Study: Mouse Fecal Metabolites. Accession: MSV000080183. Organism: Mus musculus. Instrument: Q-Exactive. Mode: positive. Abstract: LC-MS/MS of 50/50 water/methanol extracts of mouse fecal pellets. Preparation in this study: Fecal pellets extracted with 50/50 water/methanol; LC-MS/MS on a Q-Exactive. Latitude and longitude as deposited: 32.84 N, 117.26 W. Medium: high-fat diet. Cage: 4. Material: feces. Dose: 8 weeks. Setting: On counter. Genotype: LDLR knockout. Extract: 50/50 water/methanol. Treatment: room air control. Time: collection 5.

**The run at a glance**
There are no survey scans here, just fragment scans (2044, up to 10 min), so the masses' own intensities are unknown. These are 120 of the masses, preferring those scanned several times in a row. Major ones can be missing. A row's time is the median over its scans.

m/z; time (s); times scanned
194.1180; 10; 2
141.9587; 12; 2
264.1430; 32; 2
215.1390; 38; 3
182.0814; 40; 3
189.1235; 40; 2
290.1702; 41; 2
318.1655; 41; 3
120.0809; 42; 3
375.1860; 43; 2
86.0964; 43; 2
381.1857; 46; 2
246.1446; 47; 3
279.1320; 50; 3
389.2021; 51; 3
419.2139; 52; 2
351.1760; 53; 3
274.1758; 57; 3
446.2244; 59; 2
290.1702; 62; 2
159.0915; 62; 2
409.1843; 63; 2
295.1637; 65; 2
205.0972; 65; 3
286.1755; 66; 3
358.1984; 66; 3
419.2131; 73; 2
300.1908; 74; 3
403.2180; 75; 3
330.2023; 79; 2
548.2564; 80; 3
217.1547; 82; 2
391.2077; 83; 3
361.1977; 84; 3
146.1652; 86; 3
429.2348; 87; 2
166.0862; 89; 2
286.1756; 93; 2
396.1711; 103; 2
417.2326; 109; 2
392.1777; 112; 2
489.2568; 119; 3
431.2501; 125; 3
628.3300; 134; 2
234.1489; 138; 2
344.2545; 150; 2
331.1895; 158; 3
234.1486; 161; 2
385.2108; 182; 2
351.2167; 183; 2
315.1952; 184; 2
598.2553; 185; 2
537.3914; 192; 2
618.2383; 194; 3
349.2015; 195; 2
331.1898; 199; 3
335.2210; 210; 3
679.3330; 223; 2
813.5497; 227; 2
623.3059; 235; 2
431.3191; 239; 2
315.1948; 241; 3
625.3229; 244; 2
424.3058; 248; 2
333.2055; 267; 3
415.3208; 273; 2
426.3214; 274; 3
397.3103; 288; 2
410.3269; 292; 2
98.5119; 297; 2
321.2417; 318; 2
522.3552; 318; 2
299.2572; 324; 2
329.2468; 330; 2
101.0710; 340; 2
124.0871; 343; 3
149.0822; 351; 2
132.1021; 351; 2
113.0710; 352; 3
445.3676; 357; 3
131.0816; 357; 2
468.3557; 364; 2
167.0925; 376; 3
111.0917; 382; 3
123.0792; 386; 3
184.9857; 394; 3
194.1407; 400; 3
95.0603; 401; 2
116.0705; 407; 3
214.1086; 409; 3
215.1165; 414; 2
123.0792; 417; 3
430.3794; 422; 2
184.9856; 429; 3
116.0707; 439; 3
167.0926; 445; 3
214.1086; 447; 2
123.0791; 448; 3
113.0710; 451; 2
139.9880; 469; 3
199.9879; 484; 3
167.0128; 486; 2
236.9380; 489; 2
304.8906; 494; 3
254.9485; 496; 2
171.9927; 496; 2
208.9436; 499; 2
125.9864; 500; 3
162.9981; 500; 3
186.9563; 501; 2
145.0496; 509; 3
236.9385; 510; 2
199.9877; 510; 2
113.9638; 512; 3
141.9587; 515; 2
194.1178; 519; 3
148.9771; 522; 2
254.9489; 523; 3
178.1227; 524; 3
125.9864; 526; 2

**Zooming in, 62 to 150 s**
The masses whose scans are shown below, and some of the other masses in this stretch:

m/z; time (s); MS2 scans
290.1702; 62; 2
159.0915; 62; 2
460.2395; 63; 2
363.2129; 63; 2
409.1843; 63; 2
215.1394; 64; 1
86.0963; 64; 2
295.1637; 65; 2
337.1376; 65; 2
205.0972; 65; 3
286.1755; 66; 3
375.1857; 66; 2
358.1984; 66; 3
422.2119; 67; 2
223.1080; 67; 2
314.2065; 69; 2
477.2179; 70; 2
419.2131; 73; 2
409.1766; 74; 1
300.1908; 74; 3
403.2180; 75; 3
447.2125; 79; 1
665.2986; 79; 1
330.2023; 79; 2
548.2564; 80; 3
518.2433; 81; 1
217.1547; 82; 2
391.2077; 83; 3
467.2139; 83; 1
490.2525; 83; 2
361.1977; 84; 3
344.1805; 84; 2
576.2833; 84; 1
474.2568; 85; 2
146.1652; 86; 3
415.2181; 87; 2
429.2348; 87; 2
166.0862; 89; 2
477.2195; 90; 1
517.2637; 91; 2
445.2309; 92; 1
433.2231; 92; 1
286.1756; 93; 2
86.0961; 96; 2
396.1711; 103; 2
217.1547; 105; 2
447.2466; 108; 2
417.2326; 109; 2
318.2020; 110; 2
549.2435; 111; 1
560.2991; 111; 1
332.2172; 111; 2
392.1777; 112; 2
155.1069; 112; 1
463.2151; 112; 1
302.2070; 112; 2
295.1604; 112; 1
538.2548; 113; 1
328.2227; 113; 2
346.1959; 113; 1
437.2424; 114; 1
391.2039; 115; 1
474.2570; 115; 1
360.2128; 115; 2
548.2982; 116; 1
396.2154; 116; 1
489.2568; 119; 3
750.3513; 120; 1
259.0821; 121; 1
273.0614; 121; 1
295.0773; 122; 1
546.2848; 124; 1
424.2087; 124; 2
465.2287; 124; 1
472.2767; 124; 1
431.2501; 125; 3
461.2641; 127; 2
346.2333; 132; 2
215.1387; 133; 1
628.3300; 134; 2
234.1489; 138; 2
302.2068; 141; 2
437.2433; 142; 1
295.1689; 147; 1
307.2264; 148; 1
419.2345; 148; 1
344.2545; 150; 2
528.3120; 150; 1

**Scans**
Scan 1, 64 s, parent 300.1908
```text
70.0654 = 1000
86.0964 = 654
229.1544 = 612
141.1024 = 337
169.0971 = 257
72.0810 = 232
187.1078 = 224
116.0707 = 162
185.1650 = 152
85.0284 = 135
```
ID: Tentatively Ala-Pro-Ile, CCC(C)C(NC(=O)C1CCCN1C(=O)C(C)N)C(=O)O or a related isomer (C14H25N3O4, [M+H]+). Estimated probability 0.51.
Ranked candidates for C14H25N3O4 [M+H]+: Ala-Pro-Ile, CCC(C)C(NC(=O)C1CCCN1C(=O)C(C)N)C(=O)O: 0.11 | Ala-Pro-Leu, CC(C)CC(NC(=O)C1CCCN1C(=O)C(C)N)C(=O)O: 0.05 | other: 0.84
Fragment ions: 70.0654 = C4H8N+ | 72.0810 = C4H10N+ | 85.0284 = C4H5O2+ | 86.0964 = C5H12N+ | 116.0707 = C5H10NO2+ | 141.1024 = C7H13N2O+ | 169.0971 = C8H13N2O2+ | 185.1650 = C10H21N2O+ | 187.1078 = C8H15N2O3+ | 229.1544 = C11H21N2O3+ (loss of C3H5NO)

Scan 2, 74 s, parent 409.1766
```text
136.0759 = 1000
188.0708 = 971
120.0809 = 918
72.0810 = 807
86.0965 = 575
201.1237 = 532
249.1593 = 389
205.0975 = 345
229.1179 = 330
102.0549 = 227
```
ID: Candidate ion formulas, none certain: C23H25N2O5+, score 0.15. Small ions: 120.0809 C8H10N+, 102.0549 C4H8NO2+, 86.0965 C5H12N+, 72.0810 C4H10N+. Commonly read as 120.0809 (phenylalanine immonium), 86.0965 (leucine or isoleucine immonium), though other structures fit.

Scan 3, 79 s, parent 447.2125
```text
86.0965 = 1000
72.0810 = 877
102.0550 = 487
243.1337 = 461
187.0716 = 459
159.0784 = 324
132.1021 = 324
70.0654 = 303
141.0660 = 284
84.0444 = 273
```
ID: Candidate ion formulas, none certain: C23H31N2O7+, score 0.16. Small ions: 102.0550 C4H8NO2+, 86.0965 C5H12N+, 84.0444 C4H6NO+, 72.0810 C4H10N+, 70.0654 C4H8N+. Commonly read as 86.0965 (leucine or isoleucine immonium), 84.0444 (glutamate or glutamine fragment), 70.0654 (proline immonium), though other structures fit.

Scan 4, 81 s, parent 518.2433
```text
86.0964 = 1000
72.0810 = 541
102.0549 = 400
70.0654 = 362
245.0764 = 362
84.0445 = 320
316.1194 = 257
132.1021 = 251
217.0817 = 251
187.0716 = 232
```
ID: Tentative composition C21H36N5O10+. A better scan would help confirm this. Estimated probability 0.67.
Fragment ions: 70.0654 = C4H8N+ | 72.0810 = C4H10N+ | 84.0445 = C4H6NO+ | 86.0964 = C5H12N+ | 102.0549 = C4H8NO2+ | 132.1021 = C6H14NO2+ | 187.0716 = C7H11N2O4+ | 217.0817 = C8H13N2O5+ | 245.0764 = C9H13N2O6+

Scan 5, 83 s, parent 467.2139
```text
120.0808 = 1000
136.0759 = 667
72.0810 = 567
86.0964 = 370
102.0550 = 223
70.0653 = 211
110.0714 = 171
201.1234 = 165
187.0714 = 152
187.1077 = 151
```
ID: Small ions: 120.0808 C8H10N+, 102.0550 C4H8NO2+, 86.0964 C5H12N+, 72.0810 C4H10N+, 70.0653 C4H8N+. Commonly read as 120.0808 (phenylalanine immonium), 86.0964 (leucine or isoleucine immonium), 70.0653 (proline immonium), though other structures fit.

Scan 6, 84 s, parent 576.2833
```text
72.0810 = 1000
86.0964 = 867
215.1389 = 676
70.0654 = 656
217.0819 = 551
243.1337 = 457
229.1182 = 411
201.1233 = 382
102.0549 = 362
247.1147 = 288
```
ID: Small ions: 102.0549 C4H8NO2+, 86.0964 C5H12N+, 72.0810 C4H10N+, 70.0654 C4H8N+. Commonly read as 86.0964 (leucine or isoleucine immonium), 70.0654 (proline immonium), though other structures fit.

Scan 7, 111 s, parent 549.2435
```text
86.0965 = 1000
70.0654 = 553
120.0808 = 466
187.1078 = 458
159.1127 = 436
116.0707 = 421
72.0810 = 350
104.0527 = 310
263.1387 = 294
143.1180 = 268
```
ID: Small ions: 120.0808 C8H10N+, 116.0707 C5H10NO2+, 86.0965 C5H12N+, 72.0810 C4H10N+, 70.0654 C4H8N+. Commonly read as 120.0808 (phenylalanine immonium), 86.0965 (leucine or isoleucine immonium), 70.0654 (proline immonium), though other structures fit.

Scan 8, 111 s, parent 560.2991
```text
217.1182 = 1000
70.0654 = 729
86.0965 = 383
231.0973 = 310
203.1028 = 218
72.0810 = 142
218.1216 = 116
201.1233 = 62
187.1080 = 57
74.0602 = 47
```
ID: Small ions: 86.0965 C5H12N+, 72.0810 C4H10N+, 70.0654 C4H8N+. Commonly read as 86.0965 (leucine or isoleucine immonium), 70.0654 (proline immonium), though other structures fit.

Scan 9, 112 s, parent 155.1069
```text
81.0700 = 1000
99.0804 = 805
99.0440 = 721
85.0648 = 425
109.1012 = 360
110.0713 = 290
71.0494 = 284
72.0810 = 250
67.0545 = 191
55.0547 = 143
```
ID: Neutral losses: CH2O2 to 109.1012, C4H8 to 99.0440. Small ions: 109.1012 C8H13+, 81.0700 C6H9+, 67.0545 C5H7+, 55.0547 C4H7+.

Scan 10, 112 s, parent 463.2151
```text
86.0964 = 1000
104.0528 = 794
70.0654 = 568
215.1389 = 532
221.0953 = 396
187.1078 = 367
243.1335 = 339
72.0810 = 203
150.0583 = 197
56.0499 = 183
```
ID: Small ions: 86.0964 C5H12N+, 72.0810 C4H10N+, 70.0654 C4H8N+, 56.0499 C3H6N+. Commonly read as 86.0964 (leucine or isoleucine immonium), 70.0654 (proline immonium), though other structures fit.

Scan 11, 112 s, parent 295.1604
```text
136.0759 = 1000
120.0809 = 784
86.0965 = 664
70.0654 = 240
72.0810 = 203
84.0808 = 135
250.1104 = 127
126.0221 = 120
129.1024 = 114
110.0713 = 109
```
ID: Candidate ion formulas, none certain: C10H23N4O6+, score 0.09. Small ions: 120.0809 C8H10N+, 86.0965 C5H12N+, 84.0808 C5H10N+, 72.0810 C4H10N+, 70.0654 C4H8N+. Commonly read as 120.0809 (phenylalanine immonium), 86.0965 (leucine or isoleucine immonium), 70.0654 (proline immonium), though other structures fit.

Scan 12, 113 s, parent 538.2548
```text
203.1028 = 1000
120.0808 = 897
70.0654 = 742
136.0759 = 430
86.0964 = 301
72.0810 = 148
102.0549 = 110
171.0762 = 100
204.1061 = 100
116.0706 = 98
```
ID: C24H36N5O9+; most likely C24H35N5O9 as [M+H]+. No structure assigned. Estimated probability 0.78.
Ranked candidates for C24H35N5O9 [M+H]+: CC(O)C(NC(=O)C(N)CO)C(=O)NC(Cc1ccccc1)C(=O)N1CCCC1C(=O)NC(CO)C(=O)O (in silico): 0.11 | other: 0.89
Fragment ions: 70.0654 = C4H8N+ | 72.0810 = C4H10N+ | 86.0964 = C5H12N+ | 102.0549 = C4H8NO2+ | 116.0706 = C5H10NO2+ | 120.0808 = C8H10N+ | 136.0759 = C8H10NO+ | 171.0762 = C7H11N2O3+ | 203.1028 = C8H15N2O4+

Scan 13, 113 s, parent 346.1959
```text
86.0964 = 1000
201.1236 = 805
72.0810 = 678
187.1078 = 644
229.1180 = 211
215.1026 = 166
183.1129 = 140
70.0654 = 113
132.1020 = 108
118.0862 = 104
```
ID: Tentatively Asp-Leu-Val, CC(C)CC(NC(=O)C(N)CC(=O)O)C(=O)NC(C(=O)O)C(C)C or a related isomer (C15H27N3O6, [M+H]+). Estimated probability 0.52.
Ranked candidates for C15H27N3O6 [M+H]+: Asp-Leu-Val, CC(C)CC(NC(=O)C(N)CC(=O)O)C(=O)NC(C(=O)O)C(C)C: 0.08 | Asp-Ile-Val, CCC(C)C(NC(=O)C(N)CC(=O)O)C(=O)NC(C(=O)O)C(C)C: 0.07 | other: 0.85
Fragment ions: 70.0654 = C4H8N+ | 72.0810 = C4H10N+ | 86.0964 = C5H12N+ | 118.0862 = C5H12NO2+ | 132.1020 = C6H14NO2+ | 183.1129 = C9H15N2O2+ | 187.1078 = C8H15N2O3+ | 201.1236 = C9H17N2O3+ | 215.1026 = C9H15N2O4+ | 229.1180 = C10H17N2O4+

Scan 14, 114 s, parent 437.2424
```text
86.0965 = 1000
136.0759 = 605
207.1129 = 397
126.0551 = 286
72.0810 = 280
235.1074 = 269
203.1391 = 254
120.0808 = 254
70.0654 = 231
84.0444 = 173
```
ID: Tentative composition C21H33N4O6+. Estimated probability 0.52.
Fragment ions: 70.0654 = C4H8N+ | 72.0810 = C4H10N+ | 84.0444 = C4H6NO+ | 86.0965 = C5H12N+ | 120.0808 = C8H10N+ | 126.0551 = C6H8NO2+ | 136.0759 = C8H10NO+ | 203.1391 = C9H19N2O3+ | 207.1129 = C11H15N2O2+ | 235.1074 = C12H15N2O3+

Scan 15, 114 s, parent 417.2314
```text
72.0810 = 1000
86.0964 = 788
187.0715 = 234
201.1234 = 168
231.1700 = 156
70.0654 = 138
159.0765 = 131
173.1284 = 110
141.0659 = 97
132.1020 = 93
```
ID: C18H33N4O7+; most likely C18H32N4O7 as [M+H]+. No structure assigned. A better scan would help confirm this. Estimated probability 0.88.
Fragment ions: 70.0654 = C4H8N+ | 72.0810 = C4H10N+ | 86.0964 = C5H12N+ | 132.1020 = C6H14NO2+ | 141.0659 = C6H9N2O2+ | 159.0765 = C6H11N2O3+ | 173.1284 = C8H17N2O2+ | 187.0715 = C7H11N2O4+ | 201.1234 = C9H17N2O3+ | 231.1700 = C11H23N2O3+

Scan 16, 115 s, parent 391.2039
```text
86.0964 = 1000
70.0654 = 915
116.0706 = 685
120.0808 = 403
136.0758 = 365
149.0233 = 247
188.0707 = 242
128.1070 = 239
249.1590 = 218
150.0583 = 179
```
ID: Tentative composition C17H31N2O8+. A better scan would help confirm this. Estimated probability 0.72.
Fragment ions: 70.0654 = C4H8N+ | 86.0964 = C5H12N+ | 116.0706 = C5H10NO2+ | 120.0808 = C8H10N+ | 128.1070 = C7H14NO+ | 136.0758 = C8H10NO+ | 149.0233 = C8H5O3+ | 188.0707 = C11H10NO2+ | 249.1590 = C14H21N2O2+

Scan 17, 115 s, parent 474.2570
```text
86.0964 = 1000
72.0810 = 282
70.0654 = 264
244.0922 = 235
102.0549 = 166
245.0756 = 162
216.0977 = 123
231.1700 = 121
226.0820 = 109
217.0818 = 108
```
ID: C20H36N5O8+; most likely C20H35N5O8 as [M+H]+. No structure assigned. A better scan would help confirm this. Estimated probability 0.90.
Fragment ions: 70.0654 = C4H8N+ | 72.0810 = C4H10N+ | 86.0964 = C5H12N+ | 102.0549 = C4H8NO2+ | 216.0977 = C8H14N3O4+ | 217.0818 = C8H13N2O5+ | 226.0820 = C9H12N3O4+ | 231.1700 = C11H23N2O3+ | 244.0922 = C9H14N3O5+

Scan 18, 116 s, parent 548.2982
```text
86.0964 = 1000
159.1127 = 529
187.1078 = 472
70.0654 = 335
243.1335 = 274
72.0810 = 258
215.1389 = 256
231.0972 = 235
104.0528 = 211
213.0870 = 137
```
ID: Small ions: 86.0964 C5H12N+, 72.0810 C4H10N+, 70.0654 C4H8N+. Commonly read as 86.0964 (leucine or isoleucine immonium), 70.0654 (proline immonium), though other structures fit.

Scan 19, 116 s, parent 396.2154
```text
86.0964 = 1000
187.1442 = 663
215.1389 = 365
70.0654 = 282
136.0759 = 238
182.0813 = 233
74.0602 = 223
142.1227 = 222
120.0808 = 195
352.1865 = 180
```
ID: C19H30N3O6+; most likely C19H29N3O6 as [M+H]+. No structure assigned. Estimated probability 0.99.
Ranked candidates for C19H29N3O6 [M+H]+: Leu-Thr-Tyr, CC(C)CC(N)C(=O)NC(C(=O)NC(Cc1ccc(O)cc1)C(=O)O)C(C)O: 0.05 | Thr-Ile-Tyr, CCC(C)C(NC(=O)C(N)C(C)O)C(=O)NC(Cc1ccc(O)cc1)C(=O)O: 0.03 | Ile-Thr-Tyr, CCC(C)C(N)C(=O)NC(C(=O)NC(Cc1ccc(O)cc1)C(=O)O)C(C)O: 0.03 | other: 0.89
Fragment ions: 70.0654 = C4H8N+ | 74.0602 = C3H8NO+ | 86.0964 = C5H12N+ | 120.0808 = C8H10N+ | 136.0759 = C8H10NO+ | 142.1227 = C8H16NO+ | 182.0813 = C9H12NO3+ | 187.1442 = C9H19N2O2+ | 215.1389 = C10H19N2O3+ | 352.1865 = C17H26N3O5+ (loss of C2H4O)

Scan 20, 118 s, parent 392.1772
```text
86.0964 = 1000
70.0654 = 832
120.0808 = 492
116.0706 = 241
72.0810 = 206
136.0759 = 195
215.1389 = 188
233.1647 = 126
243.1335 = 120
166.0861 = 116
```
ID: Small ions: 120.0808 C8H10N+, 116.0706 C5H10NO2+, 86.0964 C5H12N+, 72.0810 C4H10N+, 70.0654 C4H8N+. Commonly read as 120.0808 (phenylalanine immonium), 86.0964 (leucine or isoleucine immonium), 70.0654 (proline immonium), though other structures fit.

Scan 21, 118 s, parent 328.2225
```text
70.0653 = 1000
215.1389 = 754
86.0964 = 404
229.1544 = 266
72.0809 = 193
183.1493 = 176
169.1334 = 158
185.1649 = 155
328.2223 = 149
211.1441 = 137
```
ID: C16H30N3O4+; most likely C16H29N3O4 as [M+H]+. No structure assigned. Estimated probability 1.00.
Ranked candidates for C16H29N3O4 [M+H]+: Ile-Pro-Val, CCC(C)C(N)C(=O)N1CCCC1C(=O)NC(C(=O)O)C(C)C: 0.28 | Leu-Pro-Val, CC(C)CC(N)C(=O)N1CCCC1C(=O)NC(C(=O)O)C(C)C: 0.10 | CCC(C)C(NC(=O)C1CCCN1C(=O)C(N)C(C)C)C(=O)O: 0.03 | other: 0.59
Fragment ions: 70.0653 = C4H8N+ | 72.0809 = C4H10N+ | 86.0964 = C5H12N+ | 169.1334 = C9H17N2O+ | 183.1493 = C10H19N2O+ | 185.1649 = C10H21N2O+ | 211.1441 = C11H19N2O2+ | 215.1389 = C10H19N2O3+ | 229.1544 = C11H21N2O3+ (loss of C5H9NO) | 328.2223 = C16H30N3O4+ (precursor)

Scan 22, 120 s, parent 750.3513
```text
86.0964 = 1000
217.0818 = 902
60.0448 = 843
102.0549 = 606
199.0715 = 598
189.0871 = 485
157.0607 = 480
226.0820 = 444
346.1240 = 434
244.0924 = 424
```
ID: C30H52N7O15+; most likely C30H51N7O15 as [M+H]+. No structure assigned. Estimated probability 0.89.
Ranked candidates for C30H51N7O15 [M+H]+: CC(C)CC(NC(=O)C(CCC(=O)O)NC(=O)C(CCC(=O)O)NC(=O)C(CO)NC(=O)C(CO)NC(=O)C(N)CO)C(=O)NC(C(=O)O)C(C)C (in silico): 0.11 | other: 0.89
Fragment ions: 60.0448 = C2H6NO+ | 86.0964 = C5H12N+ | 102.0549 = C4H8NO2+ | 157.0607 = C6H9N2O3+

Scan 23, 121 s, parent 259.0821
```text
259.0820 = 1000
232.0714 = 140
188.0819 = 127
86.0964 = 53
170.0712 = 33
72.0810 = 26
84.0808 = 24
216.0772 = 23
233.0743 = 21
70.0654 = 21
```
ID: C12H11N4O3+; most likely C12H10N4O3 as [M+H]+. No structure assigned. Estimated probability 0.85.
Ranked candidates for C12H10N4O3 [M+H]+: 11-hydroxylumichrome, Cc1cc2nc3[nH]c(=O)[nH]c(=O)c3nc2cc1CO: 0.17 | 8-methoxy-7-methyl-1H-benzo[g]pteridine-2,4-dione, COc1cc2nc3[nH]c(=O)[nH]c(=O)c3nc2cc1C: 0.04 | 8-(hydroxymethyl)-7-methyl-1H-benzo[g]pteridine-2,4-dione, Cc1cc2nc3c(=O)[nH]c(=O)nc-3[nH]c2cc1CO (in silico): 0.03 | other: 0.76
Fragment ions: 170.0712 = C10H8N3+ (loss of C2H3NO3) | 188.0819 = C10H10N3O+ (loss of C2HNO2) | 216.0772 = C11H10N3O2+ (loss of HNCO) | 232.0714 = C11H10N3O3+ (loss of HCN) | 259.0820 = C12H11N4O3+ (precursor)

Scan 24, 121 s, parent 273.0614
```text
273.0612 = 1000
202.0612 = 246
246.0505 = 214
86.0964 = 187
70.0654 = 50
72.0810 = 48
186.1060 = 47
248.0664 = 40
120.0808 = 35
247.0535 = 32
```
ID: C12H9N4O4+; most likely C12H8N4O4 as [M+H]+. No structure assigned.

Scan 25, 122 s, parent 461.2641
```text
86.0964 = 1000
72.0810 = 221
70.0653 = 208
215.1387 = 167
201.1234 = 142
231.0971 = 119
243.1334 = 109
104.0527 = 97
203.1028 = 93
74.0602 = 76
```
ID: C20H37N4O8+; most likely C20H36N4O8 as [M+H]+. No structure assigned. A better scan would help confirm this. Estimated probability 0.76.
Fragment ions: 70.0653 = C4H8N+ | 72.0810 = C4H10N+ | 74.0602 = C3H8NO+ | 86.0964 = C5H12N+ | 201.1234 = C9H17N2O3+ | 203.1028 = C8H15N2O4+ | 215.1387 = C10H19N2O3+ | 231.0971 = C9H15N2O5+ | 243.1334 = C11H19N2O4+

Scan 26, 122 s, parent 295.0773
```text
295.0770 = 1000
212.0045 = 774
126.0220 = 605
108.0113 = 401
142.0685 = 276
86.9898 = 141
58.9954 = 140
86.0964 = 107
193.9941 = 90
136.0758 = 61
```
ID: C10H19N2O4S2+; most likely C10H18N2O4S2 as [M+H]+. No structure assigned. Estimated probability 0.81. Likely class: Carboxylic acids and derivatives.
Ranked candidates for C10H18N2O4S2 [M+H]+: CCC(C)C1=NC(C(=O)NCCS(=O)(=O)O)CS1: 0.48 | other: 0.52
Fragment ions: 58.9954 = C2H3S+ | 86.0964 = C5H12N+ | 86.9898 = C3H3OS+ | 108.0113 = C2H6NO2S+ | 126.0220 = C2H8NO3S+ | 136.0758 = C8H10NO+ | 142.0685 = C7H12NS+ | 193.9941 = C5H8NO3S2+ | 212.0045 = C5H10NO4S2+ (loss of C5H9N) | 295.0770 = C10H19N2O4S2+ (precursor)

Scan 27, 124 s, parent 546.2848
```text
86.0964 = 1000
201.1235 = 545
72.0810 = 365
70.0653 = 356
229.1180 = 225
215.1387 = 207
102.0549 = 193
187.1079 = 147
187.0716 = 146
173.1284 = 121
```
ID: Small ions: 102.0549 C4H8NO2+, 86.0964 C5H12N+, 72.0810 C4H10N+, 70.0653 C4H8N+. Commonly read as 86.0964 (leucine or isoleucine immonium), 70.0653 (proline immonium), though other structures fit.

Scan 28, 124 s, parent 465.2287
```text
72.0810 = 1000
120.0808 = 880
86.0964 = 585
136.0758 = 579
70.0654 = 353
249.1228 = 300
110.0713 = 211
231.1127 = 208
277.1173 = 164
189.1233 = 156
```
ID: Tentative composition C20H34N4NaO7+. Another ion of the same compound would help confirm this. Estimated probability 0.77.
Fragment ions: 70.0654 = C4H8N+ | 72.0810 = C4H10N+ | 86.0964 = C5H12N+ | 110.0713 = C5H8N3+ | 120.0808 = C8H10N+ | 136.0758 = C8H10NO+ | 189.1233 = C8H17N2O3+

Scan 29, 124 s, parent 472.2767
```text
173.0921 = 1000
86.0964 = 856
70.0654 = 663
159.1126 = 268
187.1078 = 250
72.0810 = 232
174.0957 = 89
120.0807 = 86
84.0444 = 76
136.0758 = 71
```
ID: Tentative composition C21H38N5O7+. Another ion of the same compound would help confirm this. Estimated probability 0.59.
Fragment ions: 70.0654 = C4H8N+ | 72.0810 = C4H10N+ | 84.0444 = C4H6NO+ | 86.0964 = C5H12N+ | 120.0807 = C8H10N+ | 136.0758 = C8H10NO+ | 159.1126 = C7H15N2O2+ | 173.0921 = C7H13N2O3+ | 187.1078 = C8H15N2O3+

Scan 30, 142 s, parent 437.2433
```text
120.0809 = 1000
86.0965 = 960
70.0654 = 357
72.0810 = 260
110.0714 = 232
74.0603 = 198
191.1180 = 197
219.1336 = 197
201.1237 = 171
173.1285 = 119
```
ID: Tentative composition C21H33N4O6+. Estimated probability 0.52.
Fragment ions: 70.0654 = C4H8N+ | 72.0810 = C4H10N+ | 74.0603 = C3H8NO+ | 86.0965 = C5H12N+ | 110.0714 = C5H8N3+ | 120.0809 = C8H10N+ | 173.1285 = C8H17N2O2+ | 191.1180 = C11H15N2O+ | 201.1237 = C9H17N2O3+ | 219.1336 = C9H19N2O4+

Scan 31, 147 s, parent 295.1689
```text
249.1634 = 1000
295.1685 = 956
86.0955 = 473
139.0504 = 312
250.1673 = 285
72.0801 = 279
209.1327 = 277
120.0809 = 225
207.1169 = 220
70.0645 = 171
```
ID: Neutral losses: CH2O2 to 249.1634. Small ions: 120.0809 C8H10N+, 86.0955 C5H12N+, 72.0801 C4H10N+, 70.0645 C4H8N+. Commonly read as 120.0809 (phenylalanine immonium), 86.0955 (leucine or isoleucine immonium), 70.0645 (proline immonium), though other structures fit.

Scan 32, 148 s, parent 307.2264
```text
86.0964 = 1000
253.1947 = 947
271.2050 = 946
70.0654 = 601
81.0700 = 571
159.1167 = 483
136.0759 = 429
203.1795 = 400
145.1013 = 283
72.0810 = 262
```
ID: Neutral losses: 2 H2O to 271.2050, 3 H2O to 253.1947. Small ions: 159.1167 C12H15+, 145.1013 C11H13+, 86.0964 C5H12N+, 81.0700 C6H9+, 72.0810 C4H10N+, 70.0654 C4H8N+. Commonly read as 86.0964 (leucine or isoleucine immonium), 70.0654 (proline immonium), though other structures fit.

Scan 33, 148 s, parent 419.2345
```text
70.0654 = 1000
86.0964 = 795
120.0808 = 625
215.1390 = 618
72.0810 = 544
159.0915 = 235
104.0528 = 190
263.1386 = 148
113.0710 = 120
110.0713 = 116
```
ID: Candidate ion formulas, none certain: C23H35N2O3S+, score 0.09. Small ions: 159.0915 C10H11N2+, 120.0808 C8H10N+, 113.0710 C5H9N2O+, 86.0964 C5H12N+, 72.0810 C4H10N+, 70.0654 C4H8N+. Commonly read as 159.0915 (tryptophan immonium), 120.0808 (phenylalanine immonium), 86.0964 (leucine or isoleucine immonium), though other structures fit.

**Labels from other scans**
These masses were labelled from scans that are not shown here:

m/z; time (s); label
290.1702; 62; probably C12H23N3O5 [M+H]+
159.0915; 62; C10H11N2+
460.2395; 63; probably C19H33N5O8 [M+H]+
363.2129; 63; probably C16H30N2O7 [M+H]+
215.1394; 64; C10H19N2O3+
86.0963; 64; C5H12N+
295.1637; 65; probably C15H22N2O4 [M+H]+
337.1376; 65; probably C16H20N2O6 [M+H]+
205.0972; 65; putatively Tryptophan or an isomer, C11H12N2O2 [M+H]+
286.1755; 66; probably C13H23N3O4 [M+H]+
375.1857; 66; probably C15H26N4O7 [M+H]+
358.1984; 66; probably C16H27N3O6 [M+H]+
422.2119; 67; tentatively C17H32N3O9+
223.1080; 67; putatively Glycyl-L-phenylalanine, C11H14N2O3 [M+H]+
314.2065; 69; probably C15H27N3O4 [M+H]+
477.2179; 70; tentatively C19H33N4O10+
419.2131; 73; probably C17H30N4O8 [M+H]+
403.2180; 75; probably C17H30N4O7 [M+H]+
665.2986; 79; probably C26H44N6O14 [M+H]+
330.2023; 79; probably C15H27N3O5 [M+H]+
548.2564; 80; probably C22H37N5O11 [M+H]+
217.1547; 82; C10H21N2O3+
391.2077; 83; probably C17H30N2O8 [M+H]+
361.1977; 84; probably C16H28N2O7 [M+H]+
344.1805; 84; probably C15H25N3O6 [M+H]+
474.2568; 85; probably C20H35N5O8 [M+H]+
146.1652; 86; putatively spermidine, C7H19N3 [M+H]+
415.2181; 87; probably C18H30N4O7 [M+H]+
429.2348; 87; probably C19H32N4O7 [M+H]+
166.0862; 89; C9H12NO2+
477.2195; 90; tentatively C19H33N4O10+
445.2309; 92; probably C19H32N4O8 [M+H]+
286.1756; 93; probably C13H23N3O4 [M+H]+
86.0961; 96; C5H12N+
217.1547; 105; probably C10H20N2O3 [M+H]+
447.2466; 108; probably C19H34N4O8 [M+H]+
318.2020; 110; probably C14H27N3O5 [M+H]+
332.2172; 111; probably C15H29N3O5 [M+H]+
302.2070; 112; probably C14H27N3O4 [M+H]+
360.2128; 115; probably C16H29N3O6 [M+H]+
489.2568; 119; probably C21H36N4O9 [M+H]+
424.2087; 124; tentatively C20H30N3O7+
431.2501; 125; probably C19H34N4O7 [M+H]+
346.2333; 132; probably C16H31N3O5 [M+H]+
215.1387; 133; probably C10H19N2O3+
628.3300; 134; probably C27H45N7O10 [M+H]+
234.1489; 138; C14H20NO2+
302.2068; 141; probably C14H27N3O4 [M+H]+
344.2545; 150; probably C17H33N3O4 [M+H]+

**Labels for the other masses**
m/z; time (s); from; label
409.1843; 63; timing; probably [2M+H]+ of the molecule that gives 205.0972 (putatively Tryptophan or an isomer)
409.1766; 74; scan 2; not assigned
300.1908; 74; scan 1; tentatively Ala-Pro-Ile or an isomer, C14H25N3O4 [M+H]+
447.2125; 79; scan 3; not assigned
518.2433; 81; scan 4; tentatively C21H36N5O10+
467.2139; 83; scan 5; not assigned
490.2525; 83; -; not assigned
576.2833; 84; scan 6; not assigned
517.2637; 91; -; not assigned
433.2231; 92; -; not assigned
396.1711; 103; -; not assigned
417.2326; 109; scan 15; probably C18H32N4O7 [M+H]+
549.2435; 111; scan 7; not assigned
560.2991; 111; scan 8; not assigned
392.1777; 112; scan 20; not assigned
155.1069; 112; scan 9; not assigned
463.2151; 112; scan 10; not assigned
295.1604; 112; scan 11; not assigned
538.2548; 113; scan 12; probably C24H35N5O9 [M+H]+
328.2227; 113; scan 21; probably C16H29N3O4 [M+H]+
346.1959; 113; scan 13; tentatively Asp-Leu-Val or an isomer, C15H27N3O6 [M+H]+
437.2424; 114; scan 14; tentatively C21H33N4O6+
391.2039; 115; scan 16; tentatively C17H31N2O8+
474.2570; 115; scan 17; probably C20H35N5O8 [M+H]+
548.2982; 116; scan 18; not assigned
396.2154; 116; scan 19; probably C19H29N3O6 [M+H]+
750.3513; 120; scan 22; probably C30H51N7O15 [M+H]+
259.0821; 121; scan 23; probably C12H10N4O3 [M+H]+
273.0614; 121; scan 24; probably C12H8N4O4 [M+H]+
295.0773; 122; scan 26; probably C10H18N2O4S2 [M+H]+
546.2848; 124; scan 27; not assigned
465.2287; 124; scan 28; tentatively C20H34N4NaO7+
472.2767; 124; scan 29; tentatively C21H38N5O7+
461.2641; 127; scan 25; probably C20H36N4O8 [M+H]+
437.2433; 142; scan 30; tentatively C21H33N4O6+
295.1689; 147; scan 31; not assigned
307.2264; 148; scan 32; not assigned
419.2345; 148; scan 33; not assigned
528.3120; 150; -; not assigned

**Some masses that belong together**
- At 65 s, 2 masses probably come from one molecule, putatively Tryptophan or an isomer (C11H12N2O2): 205.0972 [M+H]+ and 409.1843 [2M+H]+.